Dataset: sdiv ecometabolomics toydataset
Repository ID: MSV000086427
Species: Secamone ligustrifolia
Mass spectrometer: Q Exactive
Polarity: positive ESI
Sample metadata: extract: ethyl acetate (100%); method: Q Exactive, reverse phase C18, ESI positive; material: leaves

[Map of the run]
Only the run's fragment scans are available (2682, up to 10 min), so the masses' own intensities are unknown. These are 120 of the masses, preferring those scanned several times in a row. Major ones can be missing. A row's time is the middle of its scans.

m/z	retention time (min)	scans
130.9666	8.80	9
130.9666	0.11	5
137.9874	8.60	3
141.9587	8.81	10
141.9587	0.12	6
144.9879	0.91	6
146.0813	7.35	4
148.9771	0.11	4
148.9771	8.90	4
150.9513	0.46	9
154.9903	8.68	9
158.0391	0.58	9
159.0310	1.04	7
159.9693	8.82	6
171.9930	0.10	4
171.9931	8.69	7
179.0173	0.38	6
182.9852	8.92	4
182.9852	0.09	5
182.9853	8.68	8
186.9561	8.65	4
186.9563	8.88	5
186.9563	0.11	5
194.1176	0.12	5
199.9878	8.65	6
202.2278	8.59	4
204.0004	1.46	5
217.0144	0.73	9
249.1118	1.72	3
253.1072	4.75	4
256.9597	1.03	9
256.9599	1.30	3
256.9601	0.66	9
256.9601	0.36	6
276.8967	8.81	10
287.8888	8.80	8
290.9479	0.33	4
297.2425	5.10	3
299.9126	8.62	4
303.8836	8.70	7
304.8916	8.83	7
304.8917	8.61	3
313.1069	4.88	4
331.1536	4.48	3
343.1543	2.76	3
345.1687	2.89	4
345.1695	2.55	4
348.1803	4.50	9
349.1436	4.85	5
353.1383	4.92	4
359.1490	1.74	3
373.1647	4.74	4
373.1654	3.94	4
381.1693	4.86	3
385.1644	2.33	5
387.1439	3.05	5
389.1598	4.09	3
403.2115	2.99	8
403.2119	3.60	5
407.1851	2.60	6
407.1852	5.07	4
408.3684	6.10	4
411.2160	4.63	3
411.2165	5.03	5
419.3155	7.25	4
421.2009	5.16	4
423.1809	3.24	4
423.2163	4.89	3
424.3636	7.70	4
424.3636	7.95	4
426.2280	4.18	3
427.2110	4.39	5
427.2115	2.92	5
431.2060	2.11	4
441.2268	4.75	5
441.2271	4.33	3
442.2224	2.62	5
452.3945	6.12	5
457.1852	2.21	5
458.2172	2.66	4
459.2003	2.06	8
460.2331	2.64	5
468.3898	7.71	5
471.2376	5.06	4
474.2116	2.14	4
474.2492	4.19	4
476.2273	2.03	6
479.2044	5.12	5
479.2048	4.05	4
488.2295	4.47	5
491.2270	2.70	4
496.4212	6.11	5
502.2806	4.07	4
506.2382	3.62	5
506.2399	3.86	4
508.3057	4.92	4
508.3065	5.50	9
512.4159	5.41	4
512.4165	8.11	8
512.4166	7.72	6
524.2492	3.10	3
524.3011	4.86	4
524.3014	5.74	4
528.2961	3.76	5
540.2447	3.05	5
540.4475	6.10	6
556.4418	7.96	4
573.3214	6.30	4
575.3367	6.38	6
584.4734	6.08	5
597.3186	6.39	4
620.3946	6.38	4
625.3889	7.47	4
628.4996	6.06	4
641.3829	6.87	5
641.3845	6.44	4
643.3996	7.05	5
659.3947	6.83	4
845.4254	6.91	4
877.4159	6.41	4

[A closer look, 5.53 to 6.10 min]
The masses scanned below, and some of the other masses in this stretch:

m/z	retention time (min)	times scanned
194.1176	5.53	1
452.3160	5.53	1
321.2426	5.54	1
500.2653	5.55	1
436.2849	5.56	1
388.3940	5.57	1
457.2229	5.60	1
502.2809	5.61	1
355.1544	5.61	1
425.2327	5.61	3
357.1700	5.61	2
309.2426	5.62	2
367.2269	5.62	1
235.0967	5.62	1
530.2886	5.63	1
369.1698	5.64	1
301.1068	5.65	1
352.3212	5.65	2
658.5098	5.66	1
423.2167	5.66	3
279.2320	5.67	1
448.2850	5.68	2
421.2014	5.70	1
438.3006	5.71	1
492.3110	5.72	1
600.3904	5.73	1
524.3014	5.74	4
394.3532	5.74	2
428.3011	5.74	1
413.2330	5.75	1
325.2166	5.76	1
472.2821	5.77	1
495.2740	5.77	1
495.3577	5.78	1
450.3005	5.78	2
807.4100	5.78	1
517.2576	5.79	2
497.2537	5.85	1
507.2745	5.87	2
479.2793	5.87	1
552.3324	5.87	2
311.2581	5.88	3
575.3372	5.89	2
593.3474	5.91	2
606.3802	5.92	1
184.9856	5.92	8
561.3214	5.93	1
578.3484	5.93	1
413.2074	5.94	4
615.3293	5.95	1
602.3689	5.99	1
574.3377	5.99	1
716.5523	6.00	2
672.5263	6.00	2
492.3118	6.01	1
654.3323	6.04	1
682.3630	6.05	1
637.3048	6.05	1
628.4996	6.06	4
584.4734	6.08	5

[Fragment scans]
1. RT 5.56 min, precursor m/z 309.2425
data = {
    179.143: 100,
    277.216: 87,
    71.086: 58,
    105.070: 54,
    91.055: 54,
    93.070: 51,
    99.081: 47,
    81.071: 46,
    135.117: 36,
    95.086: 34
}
Composition C19H33O3+; not identified further. Likely class: Fatty Acyls.
Peak formulas, by exact mass: 71.086 C5H11+; 81.071 C6H9+; 91.055 C7H7+; 93.070 C7H9+; 95.086 C7H11+; 99.081 C6H11O+; 105.070 C8H9+; 135.117 C10H15+; 179.143 C12H19O+; 277.216 C18H29O2+

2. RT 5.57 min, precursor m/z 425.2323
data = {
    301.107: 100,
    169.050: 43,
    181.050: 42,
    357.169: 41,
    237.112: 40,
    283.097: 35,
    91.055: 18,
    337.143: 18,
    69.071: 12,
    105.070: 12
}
Likely formula C26H32O5 ([M+H]+, ion C26H33O5+).
Candidates for C26H32O5 [M+H]+, with the chance of each: COC1(CC=C(C)C)C(=O)C(C(=O)CCc2ccccc2)=C(O)C(CC=C(C)C)=C1O (0.28); none of these (0.72)
Peak formulas, by exact mass: 69.071 C5H9+; 91.055 C7H7+; 105.070 C8H9+; 169.050 C8H9O4+; 181.050 C9H9O4+; 283.097 C17H15O4+; 301.107 C17H17O5+

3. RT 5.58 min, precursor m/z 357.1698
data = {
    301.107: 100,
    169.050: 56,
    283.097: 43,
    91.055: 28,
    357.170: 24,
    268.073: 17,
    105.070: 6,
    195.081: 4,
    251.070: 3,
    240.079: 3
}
Composition C21H25O5+; not identified further. Likely class: Linear 1,3-diarylpropanoids.
Peak formulas, by exact mass: 91.055 C7H7+; 105.070 C8H9+; 169.050 C8H9O4+; 283.097 C17H15O4+; 301.107 C17H17O5+; 357.170 C21H25O5+ precursor

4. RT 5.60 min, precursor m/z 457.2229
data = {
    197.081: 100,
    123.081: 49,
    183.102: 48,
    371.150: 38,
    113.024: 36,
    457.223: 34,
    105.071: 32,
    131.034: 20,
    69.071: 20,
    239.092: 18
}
Tentative composition C26H33O7+.
Peak formulas, by exact mass: 69.071 C5H9+; 105.071 C8H9+; 113.024 C5H5O3+; 123.081 C8H11O+; 131.034 C5H7O4+; 183.102 C10H15O3+; 197.081 C10H13O4+; 239.092 C12H15O5+; 371.150 C21H23O6+; 457.223 C26H33O7+ precursor

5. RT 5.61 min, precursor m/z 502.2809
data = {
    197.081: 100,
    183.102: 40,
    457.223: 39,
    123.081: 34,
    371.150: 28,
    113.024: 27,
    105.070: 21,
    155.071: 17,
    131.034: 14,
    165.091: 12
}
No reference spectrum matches. Tentative formulas, best first: C28H40NO7+, score 0.52. If C28H40NO7+: assigned ions: 457.223 C26H33O7+, 371.150 C21H23O6+, 197.081 C10H13O4+, 183.102 C10H15O3+, 165.091 C10H13O2+, 155.071 C8H11O3+, 131.034 C5H7O4+, 123.081 C8H11O+, 113.024 C5H5O3+, 105.070 C8H9+.

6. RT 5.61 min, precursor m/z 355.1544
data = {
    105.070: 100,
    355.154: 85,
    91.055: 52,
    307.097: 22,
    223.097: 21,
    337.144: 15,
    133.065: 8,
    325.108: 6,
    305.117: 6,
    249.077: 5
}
Composition C21H23O5+; not identified further. Likely class: Linear 1,3-diarylpropanoids.
Peak formulas, by exact mass: 91.055 C7H7+; 105.070 C8H9+; 133.065 C9H9O+; 223.097 C12H15O4+; 249.077 C13H13O5+; 305.117 C20H17O3+; 307.097 C19H15O4+; 325.108 C19H17O5+; 337.144 C21H21O4+; 355.154 C21H23O5+ precursor

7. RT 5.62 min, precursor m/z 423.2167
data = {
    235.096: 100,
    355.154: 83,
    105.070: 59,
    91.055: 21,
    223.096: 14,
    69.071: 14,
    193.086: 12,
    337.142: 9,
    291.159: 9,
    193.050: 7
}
Likely formula C26H30O5 ([M+H]+, ion C26H31O5+).
Peak formulas, by exact mass: 69.071 C5H9+; 91.055 C7H7+; 105.070 C8H9+; 193.050 C10H9O4+; 193.086 C11H13O3+; 223.096 C12H15O4+; 235.096 C13H15O4+; 291.159 C17H23O4+

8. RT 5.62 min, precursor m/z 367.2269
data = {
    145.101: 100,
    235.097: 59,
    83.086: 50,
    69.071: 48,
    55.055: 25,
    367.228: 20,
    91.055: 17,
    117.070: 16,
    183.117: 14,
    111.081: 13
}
Tentative composition C24H31O3+.
Peak formulas, by exact mass: 55.055 C4H7+; 69.071 C5H9+; 83.086 C6H11+; 91.055 C7H7+; 111.081 C7H11O+; 117.070 C9H9+; 145.101 C11H13+; 183.117 C14H15+; 367.228 C24H31O3+ precursor

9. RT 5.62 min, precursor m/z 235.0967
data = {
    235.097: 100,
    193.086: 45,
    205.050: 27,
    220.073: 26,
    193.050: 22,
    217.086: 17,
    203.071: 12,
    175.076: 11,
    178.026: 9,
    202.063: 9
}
Composition C13H15O4+; not identified further.
Peak formulas, by exact mass: 175.076 C11H11O2+; 178.026 C9H6O4+•; 193.050 C10H9O4+; 193.086 C11H13O3+; 202.063 C12H10O3+•; 203.071 C12H11O3+; 205.050 C11H9O4+; 217.086 C13H13O3+; 220.073 C12H12O4+•; 235.097 C13H15O4+ precursor

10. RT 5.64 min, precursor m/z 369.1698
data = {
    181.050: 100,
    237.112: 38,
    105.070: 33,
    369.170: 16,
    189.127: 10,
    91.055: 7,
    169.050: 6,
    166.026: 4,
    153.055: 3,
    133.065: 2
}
Composition C22H25O5+; not identified further.
Peak formulas, by exact mass: 91.055 C7H7+; 105.070 C8H9+; 169.050 C8H9O4+; 181.050 C9H9O4+; 189.127 C13H17O+; 237.112 C13H17O4+; 369.170 C22H25O5+ precursor

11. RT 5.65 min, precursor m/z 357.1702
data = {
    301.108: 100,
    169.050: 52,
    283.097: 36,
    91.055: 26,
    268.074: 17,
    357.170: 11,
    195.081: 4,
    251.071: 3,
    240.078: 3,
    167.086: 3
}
Composition C21H25O5+; not identified further. Likely class: Linear 1,3-diarylpropanoids.
Peak formulas, by exact mass: 91.055 C7H7+; 169.050 C8H9O4+; 268.074 C16H12O4+•; 283.097 C17H15O4+; 301.108 C17H17O5+; 357.170 C21H25O5+ precursor

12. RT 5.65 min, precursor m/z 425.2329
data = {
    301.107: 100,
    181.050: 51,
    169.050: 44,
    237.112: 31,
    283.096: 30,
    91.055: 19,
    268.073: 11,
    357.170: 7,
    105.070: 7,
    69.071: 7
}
Likely formula C26H32O5 ([M+H]+, ion C26H33O5+).
Candidates for C26H32O5 [M+H]+, with the chance of each: COC1(CC=C(C)C)C(=O)C(C(=O)CCc2ccccc2)=C(O)C(CC=C(C)C)=C1O (0.28); none of these (0.72)
Peak formulas, by exact mass: 69.071 C5H9+; 91.055 C7H7+; 105.070 C8H9+; 169.050 C8H9O4+; 181.050 C9H9O4+; 301.107 C17H17O5+; 357.170 C21H25O5+

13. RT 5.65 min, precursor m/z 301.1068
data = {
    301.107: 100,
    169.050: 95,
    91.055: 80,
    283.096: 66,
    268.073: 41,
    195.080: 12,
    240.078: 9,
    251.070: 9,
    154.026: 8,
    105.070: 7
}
Likely formula C17H16O5 ([M+H]+, ion C17H17O5+).
Peak formulas, by exact mass: 91.055 C7H7+; 105.070 C8H9+; 169.050 C8H9O4+; 195.080 C14H11O+; 268.073 C16H12O4+•; 301.107 C17H17O5+ precursor

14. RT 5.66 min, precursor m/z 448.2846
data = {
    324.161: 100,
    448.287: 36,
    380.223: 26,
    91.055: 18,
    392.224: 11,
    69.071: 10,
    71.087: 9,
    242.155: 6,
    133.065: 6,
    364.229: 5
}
Composition C29H38NO3+; not identified further.
Peak formulas, by exact mass: 69.071 C5H9+; 71.087 C5H11+; 91.055 C7H7+; 133.065 C9H9O+; 242.155 C16H20NO+; 324.161 C20H22NO3+; 364.229 C24H30NO2+; 380.223 C24H30NO3+; 392.224 C25H30NO3+; 448.287 C29H38NO3+ precursor

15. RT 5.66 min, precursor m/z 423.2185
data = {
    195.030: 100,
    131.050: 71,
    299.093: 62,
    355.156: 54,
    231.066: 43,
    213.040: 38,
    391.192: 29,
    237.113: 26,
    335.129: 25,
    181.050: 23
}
Likely formula C26H30O5 ([M+H]+, ion C26H31O5+).
Peak formulas, by exact mass: 131.050 C9H7O+; 181.050 C9H9O4+; 195.030 C9H7O5+; 231.066 C13H11O4+; 237.113 C13H17O4+; 299.093 C17H15O5+; 335.129 C21H19O4+; 355.156 C21H23O5+; 391.192 C25H27O4+

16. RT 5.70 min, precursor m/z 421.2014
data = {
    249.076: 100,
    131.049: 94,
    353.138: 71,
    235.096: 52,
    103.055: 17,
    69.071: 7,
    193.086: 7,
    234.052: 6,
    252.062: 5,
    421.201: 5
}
Likely formula C26H28O5 ([M+H]+, ion C26H29O5+).
Peak formulas, by exact mass: 69.071 C5H9+; 103.055 C8H7+; 131.049 C9H7O+; 193.086 C11H13O3+; 249.076 C13H13O5+; 353.138 C21H21O5+; 421.201 C26H29O5+ precursor

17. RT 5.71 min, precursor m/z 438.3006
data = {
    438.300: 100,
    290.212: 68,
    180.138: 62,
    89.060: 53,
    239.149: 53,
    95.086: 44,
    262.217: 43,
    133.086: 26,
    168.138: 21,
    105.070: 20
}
Tentative composition C28H40NO3+.
Peak formulas, by exact mass: 95.086 C7H11+; 105.070 C8H9+; 168.138 C10H18NO+; 180.138 C11H18NO+; 262.217 C17H28NO+; 290.212 C18H28NO2+; 438.300 C28H40NO3+ precursor

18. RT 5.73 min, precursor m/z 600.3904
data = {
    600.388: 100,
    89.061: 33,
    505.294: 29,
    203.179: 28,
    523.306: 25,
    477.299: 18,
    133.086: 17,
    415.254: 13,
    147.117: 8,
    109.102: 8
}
Tentative composition C35H54NO7+.
Peak formulas, by exact mass: 109.102 C8H13+; 147.117 C11H15+; 523.306 C32H43O6+; 600.388 C35H54NO7+ precursor

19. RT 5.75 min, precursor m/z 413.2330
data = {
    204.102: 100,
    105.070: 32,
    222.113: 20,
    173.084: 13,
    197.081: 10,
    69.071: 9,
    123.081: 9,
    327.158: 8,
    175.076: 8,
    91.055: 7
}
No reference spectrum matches. Formula: undetermined. Small ions: 123.081 C8H11O+, 105.070 C8H9+, 91.055 C7H7+.

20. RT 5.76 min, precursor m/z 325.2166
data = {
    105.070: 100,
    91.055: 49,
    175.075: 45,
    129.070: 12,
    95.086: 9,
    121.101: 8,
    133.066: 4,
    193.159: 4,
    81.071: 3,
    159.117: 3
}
Composition C22H29O2+; not identified further.
Peak formulas, by exact mass: 91.055 C7H7+; 95.086 C7H11+; 105.070 C8H9+; 121.101 C9H13+; 129.070 C10H9+; 133.066 C9H9O+; 175.075 C11H11O2+

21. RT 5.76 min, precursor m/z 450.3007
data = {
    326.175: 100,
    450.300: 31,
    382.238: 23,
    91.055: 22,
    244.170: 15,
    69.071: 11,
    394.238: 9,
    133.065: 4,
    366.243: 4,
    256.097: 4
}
Likely formula C29H39NO3 ([M+H]+, ion C29H40NO3+).
Peak formulas, by exact mass: 69.071 C5H9+; 91.055 C7H7+; 133.065 C9H9O+; 244.170 C16H22NO+; 326.175 C20H24NO3+; 366.243 C24H32NO2+; 382.238 C24H32NO3+; 394.238 C25H32NO3+; 450.300 C29H40NO3+ precursor

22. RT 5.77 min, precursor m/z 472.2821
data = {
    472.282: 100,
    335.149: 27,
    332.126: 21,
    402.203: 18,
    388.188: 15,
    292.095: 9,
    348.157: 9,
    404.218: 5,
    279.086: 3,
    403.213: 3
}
Comes out with scan 21, and together they fit one molecule, C29H39NO3, as [M+H]+ there and [M+Na]+ here. The ion is then C29H39NNaO3+.
Peak formulas, by exact mass: 292.095 C16H15NNaO3+; 332.126 C19H19NNaO3+; 348.157 C20H23NNaO3+; 388.188 C23H27NNaO3+; 403.213 C24H30NNaO3+•; 472.282 C29H39NNaO3+ precursor

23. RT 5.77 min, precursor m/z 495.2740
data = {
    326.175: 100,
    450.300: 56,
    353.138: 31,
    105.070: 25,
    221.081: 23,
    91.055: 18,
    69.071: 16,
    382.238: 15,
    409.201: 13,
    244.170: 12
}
Tentative composition C30H39O6+.
Peak formulas, by exact mass: 69.071 C5H9+; 91.055 C7H7+; 105.070 C8H9+; 326.175 C17H26O6+•; 382.238 C21H34O6+•; 409.201 C25H29O5+

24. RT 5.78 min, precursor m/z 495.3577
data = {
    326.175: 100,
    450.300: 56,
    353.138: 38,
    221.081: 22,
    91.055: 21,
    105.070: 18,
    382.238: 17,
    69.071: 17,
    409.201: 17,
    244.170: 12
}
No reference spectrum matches. Formula: undetermined. Neutral losses: C2H7N to 450.300. Small ions: 105.070 C8H9+, 91.055 C7H7+, 69.071 C5H9+. Possible markers: 91.055 (benzyl or tropylium).

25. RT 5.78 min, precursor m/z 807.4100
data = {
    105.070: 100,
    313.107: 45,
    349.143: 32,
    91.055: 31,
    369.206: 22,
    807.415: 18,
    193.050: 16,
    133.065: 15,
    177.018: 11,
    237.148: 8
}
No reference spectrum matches. Formula: undetermined. Small ions: 105.070 C8H9+, 91.055 C7H7+. Possible markers: 91.055 (benzyl or tropylium).

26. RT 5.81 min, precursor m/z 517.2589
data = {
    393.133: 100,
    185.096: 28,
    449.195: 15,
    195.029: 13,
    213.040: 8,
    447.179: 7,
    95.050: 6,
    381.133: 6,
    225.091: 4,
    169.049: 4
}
Tentative composition C32H37O6+.

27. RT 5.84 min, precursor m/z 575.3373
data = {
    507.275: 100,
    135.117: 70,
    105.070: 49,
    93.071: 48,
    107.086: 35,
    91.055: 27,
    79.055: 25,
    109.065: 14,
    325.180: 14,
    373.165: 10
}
Likely formula C36H46O6 ([M+H]+, ion C36H47O6+).
Peak formulas, by exact mass: 79.055 C6H7+; 91.055 C7H7+; 93.071 C7H9+; 105.070 C8H9+; 107.086 C8H11+; 109.065 C7H9O+; 135.117 C10H15+; 325.180 C21H25O3+; 373.165 C21H25O6+; 507.275 C31H39O6+

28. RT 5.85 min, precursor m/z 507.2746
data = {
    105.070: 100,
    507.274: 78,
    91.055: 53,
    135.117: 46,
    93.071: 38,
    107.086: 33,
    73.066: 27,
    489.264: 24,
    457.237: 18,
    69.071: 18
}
Tentative composition C31H39O6+.
Peak formulas, by exact mass: 69.071 C5H9+; 73.066 C4H9O+; 91.055 C7H7+; 93.071 C7H9+; 105.070 C8H9+; 107.086 C8H11+; 135.117 C10H15+; 489.264 C31H37O5+; 507.274 C31H39O6+ precursor

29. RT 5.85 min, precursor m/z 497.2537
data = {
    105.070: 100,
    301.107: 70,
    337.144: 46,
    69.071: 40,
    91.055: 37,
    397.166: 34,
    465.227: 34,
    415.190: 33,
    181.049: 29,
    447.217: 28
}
Tentative composition C29H37O7+.
Peak formulas, by exact mass: 69.071 C5H9+; 91.055 C7H7+; 105.070 C8H9+; 181.049 C9H9O4+; 301.107 C17H17O5+; 337.144 C21H21O4+; 397.166 C23H25O6+; 447.217 C28H31O5+; 465.227 C28H33O6+

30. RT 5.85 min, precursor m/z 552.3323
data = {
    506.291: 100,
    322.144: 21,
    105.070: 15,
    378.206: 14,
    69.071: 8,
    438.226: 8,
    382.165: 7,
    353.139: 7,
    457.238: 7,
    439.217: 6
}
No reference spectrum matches. Tentative formulas, best first: C33H46NO6+, score 0.78. If C33H46NO6+: assigned ions: 506.291 C31H40NO5+, 457.238 C30H33O4+, 382.165 C22H24NO5+, 353.139 C21H21O5+, 322.144 C20H20NO3+, 105.070 C8H9+, 69.071 C5H9+.

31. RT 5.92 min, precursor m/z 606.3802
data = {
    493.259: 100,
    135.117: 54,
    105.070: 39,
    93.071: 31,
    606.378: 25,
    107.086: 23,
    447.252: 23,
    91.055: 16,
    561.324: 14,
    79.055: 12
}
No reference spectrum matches. Tentative formulas, best first: C37H52NO6+, score 0.24. Neutral losses: C2H7N to 561.324. Small ions: 135.117 C10H15+, 107.086 C8H11+, 105.070 C8H9+, 93.071 C7H9+, 91.055 C7H7+, 79.055 C6H7+. Possible markers: 91.055 (benzyl or tropylium).

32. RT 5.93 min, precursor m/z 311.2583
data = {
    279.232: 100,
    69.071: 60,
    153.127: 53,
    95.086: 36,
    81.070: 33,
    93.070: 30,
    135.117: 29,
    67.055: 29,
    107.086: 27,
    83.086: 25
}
Composition C19H35O3+; not identified further. Likely class: Fatty Acyls.
Peak formulas, by exact mass: 67.055 C5H7+; 69.071 C5H9+; 81.070 C6H9+; 83.086 C6H11+; 93.070 C7H9+; 95.086 C7H11+; 107.086 C8H11+; 135.117 C10H15+; 153.127 C10H17O+

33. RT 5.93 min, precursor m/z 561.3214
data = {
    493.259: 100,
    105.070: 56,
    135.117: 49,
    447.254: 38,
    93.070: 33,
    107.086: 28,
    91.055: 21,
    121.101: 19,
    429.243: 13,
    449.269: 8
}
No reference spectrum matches. Formula: undetermined. Small ions: 135.117 C10H15+, 121.101 C9H13+, 107.086 C8H11+, 105.070 C8H9+, 93.070 C7H9+, 91.055 C7H7+. Possible markers: 91.055 (benzyl or tropylium).

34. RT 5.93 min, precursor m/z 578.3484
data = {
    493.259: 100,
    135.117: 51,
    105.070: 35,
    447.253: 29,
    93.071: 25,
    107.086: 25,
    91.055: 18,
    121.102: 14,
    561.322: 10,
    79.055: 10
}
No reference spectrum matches. Formula: undetermined. Small ions: 135.117 C10H15+, 121.102 C9H13+, 107.086 C8H11+, 105.070 C8H9+, 93.071 C7H9+, 91.055 C7H7+, 79.055 C6H7+. Possible markers: 91.055 (benzyl or tropylium).

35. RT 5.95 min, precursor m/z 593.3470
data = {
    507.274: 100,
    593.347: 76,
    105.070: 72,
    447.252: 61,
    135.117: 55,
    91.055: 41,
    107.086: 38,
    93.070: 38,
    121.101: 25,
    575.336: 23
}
Composition C36H49O7+; not identified further.
Peak formulas, by exact mass: 91.055 C7H7+; 93.070 C7H9+; 105.070 C8H9+; 107.086 C8H11+; 121.101 C9H13+; 135.117 C10H15+; 507.274 C31H39O6+; 593.347 C36H49O7+ precursor

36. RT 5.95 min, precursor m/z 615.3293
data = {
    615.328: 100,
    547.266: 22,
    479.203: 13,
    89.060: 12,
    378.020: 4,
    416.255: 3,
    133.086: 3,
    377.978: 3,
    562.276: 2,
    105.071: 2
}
Composition C36H48NaO7+; not identified further. Another ion of the same compound would help confirm this.

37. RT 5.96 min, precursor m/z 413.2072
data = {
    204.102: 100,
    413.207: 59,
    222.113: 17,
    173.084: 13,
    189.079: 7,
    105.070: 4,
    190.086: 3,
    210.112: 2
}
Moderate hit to Reserpiline, COC(=O)C1=COC(C)C2CN3CCc4c([nH]c5cc(OC)c(OC)cc45)C3CC12; C23H28N2O5 as [M+H]+. The formula is firmer than the structure. Class: Yohimbine alkaloids.
Peak formulas, by exact mass: 173.084 C11H11NO+•; 190.086 C11H12NO2+; 204.102 C12H14NO2+; 222.113 C12H16NO3+; 413.207 C23H29N2O5+ precursor

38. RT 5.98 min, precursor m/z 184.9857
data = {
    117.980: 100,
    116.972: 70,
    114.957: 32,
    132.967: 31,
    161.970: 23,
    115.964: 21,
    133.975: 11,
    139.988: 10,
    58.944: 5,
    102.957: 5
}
Reads as inorganic or metal-containing ion.

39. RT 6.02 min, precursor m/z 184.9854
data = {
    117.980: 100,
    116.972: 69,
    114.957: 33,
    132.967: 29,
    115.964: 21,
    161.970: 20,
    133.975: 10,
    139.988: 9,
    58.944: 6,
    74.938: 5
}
Reads as inorganic or metal-containing ion.

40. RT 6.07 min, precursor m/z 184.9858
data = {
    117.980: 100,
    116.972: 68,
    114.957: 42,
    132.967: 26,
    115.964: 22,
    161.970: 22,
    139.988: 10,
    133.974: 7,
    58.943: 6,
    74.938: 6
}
Reads as inorganic or metal-containing ion.

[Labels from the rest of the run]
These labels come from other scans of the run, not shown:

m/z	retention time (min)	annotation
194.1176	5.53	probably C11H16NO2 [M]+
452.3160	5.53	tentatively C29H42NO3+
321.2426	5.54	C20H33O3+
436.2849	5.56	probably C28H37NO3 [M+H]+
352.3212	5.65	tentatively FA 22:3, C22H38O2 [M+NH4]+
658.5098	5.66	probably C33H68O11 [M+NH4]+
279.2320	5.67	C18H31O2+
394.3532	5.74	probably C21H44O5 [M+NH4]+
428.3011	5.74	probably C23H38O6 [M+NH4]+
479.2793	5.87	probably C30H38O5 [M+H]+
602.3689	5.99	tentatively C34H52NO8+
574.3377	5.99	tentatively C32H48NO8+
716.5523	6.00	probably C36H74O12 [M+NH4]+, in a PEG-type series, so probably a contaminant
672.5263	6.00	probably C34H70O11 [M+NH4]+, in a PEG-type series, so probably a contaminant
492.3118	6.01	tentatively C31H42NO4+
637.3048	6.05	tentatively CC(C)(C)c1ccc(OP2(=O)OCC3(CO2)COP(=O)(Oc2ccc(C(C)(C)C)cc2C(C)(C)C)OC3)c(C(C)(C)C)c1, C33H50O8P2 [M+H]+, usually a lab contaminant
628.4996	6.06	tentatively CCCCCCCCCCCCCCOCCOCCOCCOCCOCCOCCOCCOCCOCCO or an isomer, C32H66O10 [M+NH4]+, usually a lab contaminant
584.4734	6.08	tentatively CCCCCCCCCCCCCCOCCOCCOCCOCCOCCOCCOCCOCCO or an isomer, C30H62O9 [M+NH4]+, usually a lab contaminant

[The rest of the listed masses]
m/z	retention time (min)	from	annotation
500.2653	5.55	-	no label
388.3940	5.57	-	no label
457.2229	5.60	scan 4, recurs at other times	tentatively C26H33O7+ (perhaps background, or a peak's tail)
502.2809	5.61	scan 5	no label
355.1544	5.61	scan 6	C21H23O5+
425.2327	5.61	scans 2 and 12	probably C26H32O5 [M+H]+
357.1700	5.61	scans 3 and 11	C21H25O5+
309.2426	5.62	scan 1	C19H33O3+
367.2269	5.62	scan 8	tentatively C24H31O3+
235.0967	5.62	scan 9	C13H15O4+
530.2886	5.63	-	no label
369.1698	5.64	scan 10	C22H25O5+
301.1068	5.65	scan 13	probably C17H16O5 [M+H]+
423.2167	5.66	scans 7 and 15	probably C26H30O5 [M+H]+
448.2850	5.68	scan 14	C29H38NO3+
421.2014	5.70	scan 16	probably C26H28O5 [M+H]+
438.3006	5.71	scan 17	tentatively C28H40NO3+
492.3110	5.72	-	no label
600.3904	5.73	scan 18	tentatively C35H54NO7+
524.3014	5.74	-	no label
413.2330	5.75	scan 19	no label
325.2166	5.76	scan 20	C22H29O2+
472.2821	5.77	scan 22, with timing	probably [M+Na]+ of the molecule that gives 450.3005 (C29H39NO3)
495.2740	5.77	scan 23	tentatively C30H39O6+
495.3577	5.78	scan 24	no label
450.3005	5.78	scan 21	probably C29H39NO3 [M+H]+
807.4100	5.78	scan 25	no label
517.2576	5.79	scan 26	tentatively C32H37O6+
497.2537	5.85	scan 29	tentatively C29H37O7+
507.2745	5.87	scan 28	tentatively C31H39O6+
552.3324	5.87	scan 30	no label
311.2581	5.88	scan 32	C19H35O3+
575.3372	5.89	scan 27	probably C36H46O6 [M+H]+
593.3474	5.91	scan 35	C36H49O7+
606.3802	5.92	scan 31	no label
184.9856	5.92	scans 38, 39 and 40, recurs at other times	probably an inorganic or metal-containing ion (perhaps background, or a peak's tail)
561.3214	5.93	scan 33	no label
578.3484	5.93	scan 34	no label
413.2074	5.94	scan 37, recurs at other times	tentatively Reserpiline or an isomer, C23H28N2O5 [M+H]+ (perhaps background, or a peak's tail)
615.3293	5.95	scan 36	probably C36H48NaO7+
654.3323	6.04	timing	probably [M+NH4]+ of the molecule that gives 637.3048 (C33H50O8P2), usually a lab contaminant
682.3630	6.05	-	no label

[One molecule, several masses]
- At 5.78 min, 2 masses probably come from one molecule, C29H39NO3: 450.3005 [M+H]+ and 472.2821 [M+Na]+.
- At 6.05 min, 2 masses probably come from one molecule, tentatively CC(C)(C)c1ccc(OP2(=O)OCC3(CO2)COP(=O)(Oc2ccc(C(C)(C)C)cc2C(C)(C)C)OC3)c(C(C)(C)C)c1 (C33H50O8P2), usually a lab contaminant: 637.3048 [M+H]+ and 654.3323 [M+NH4]+.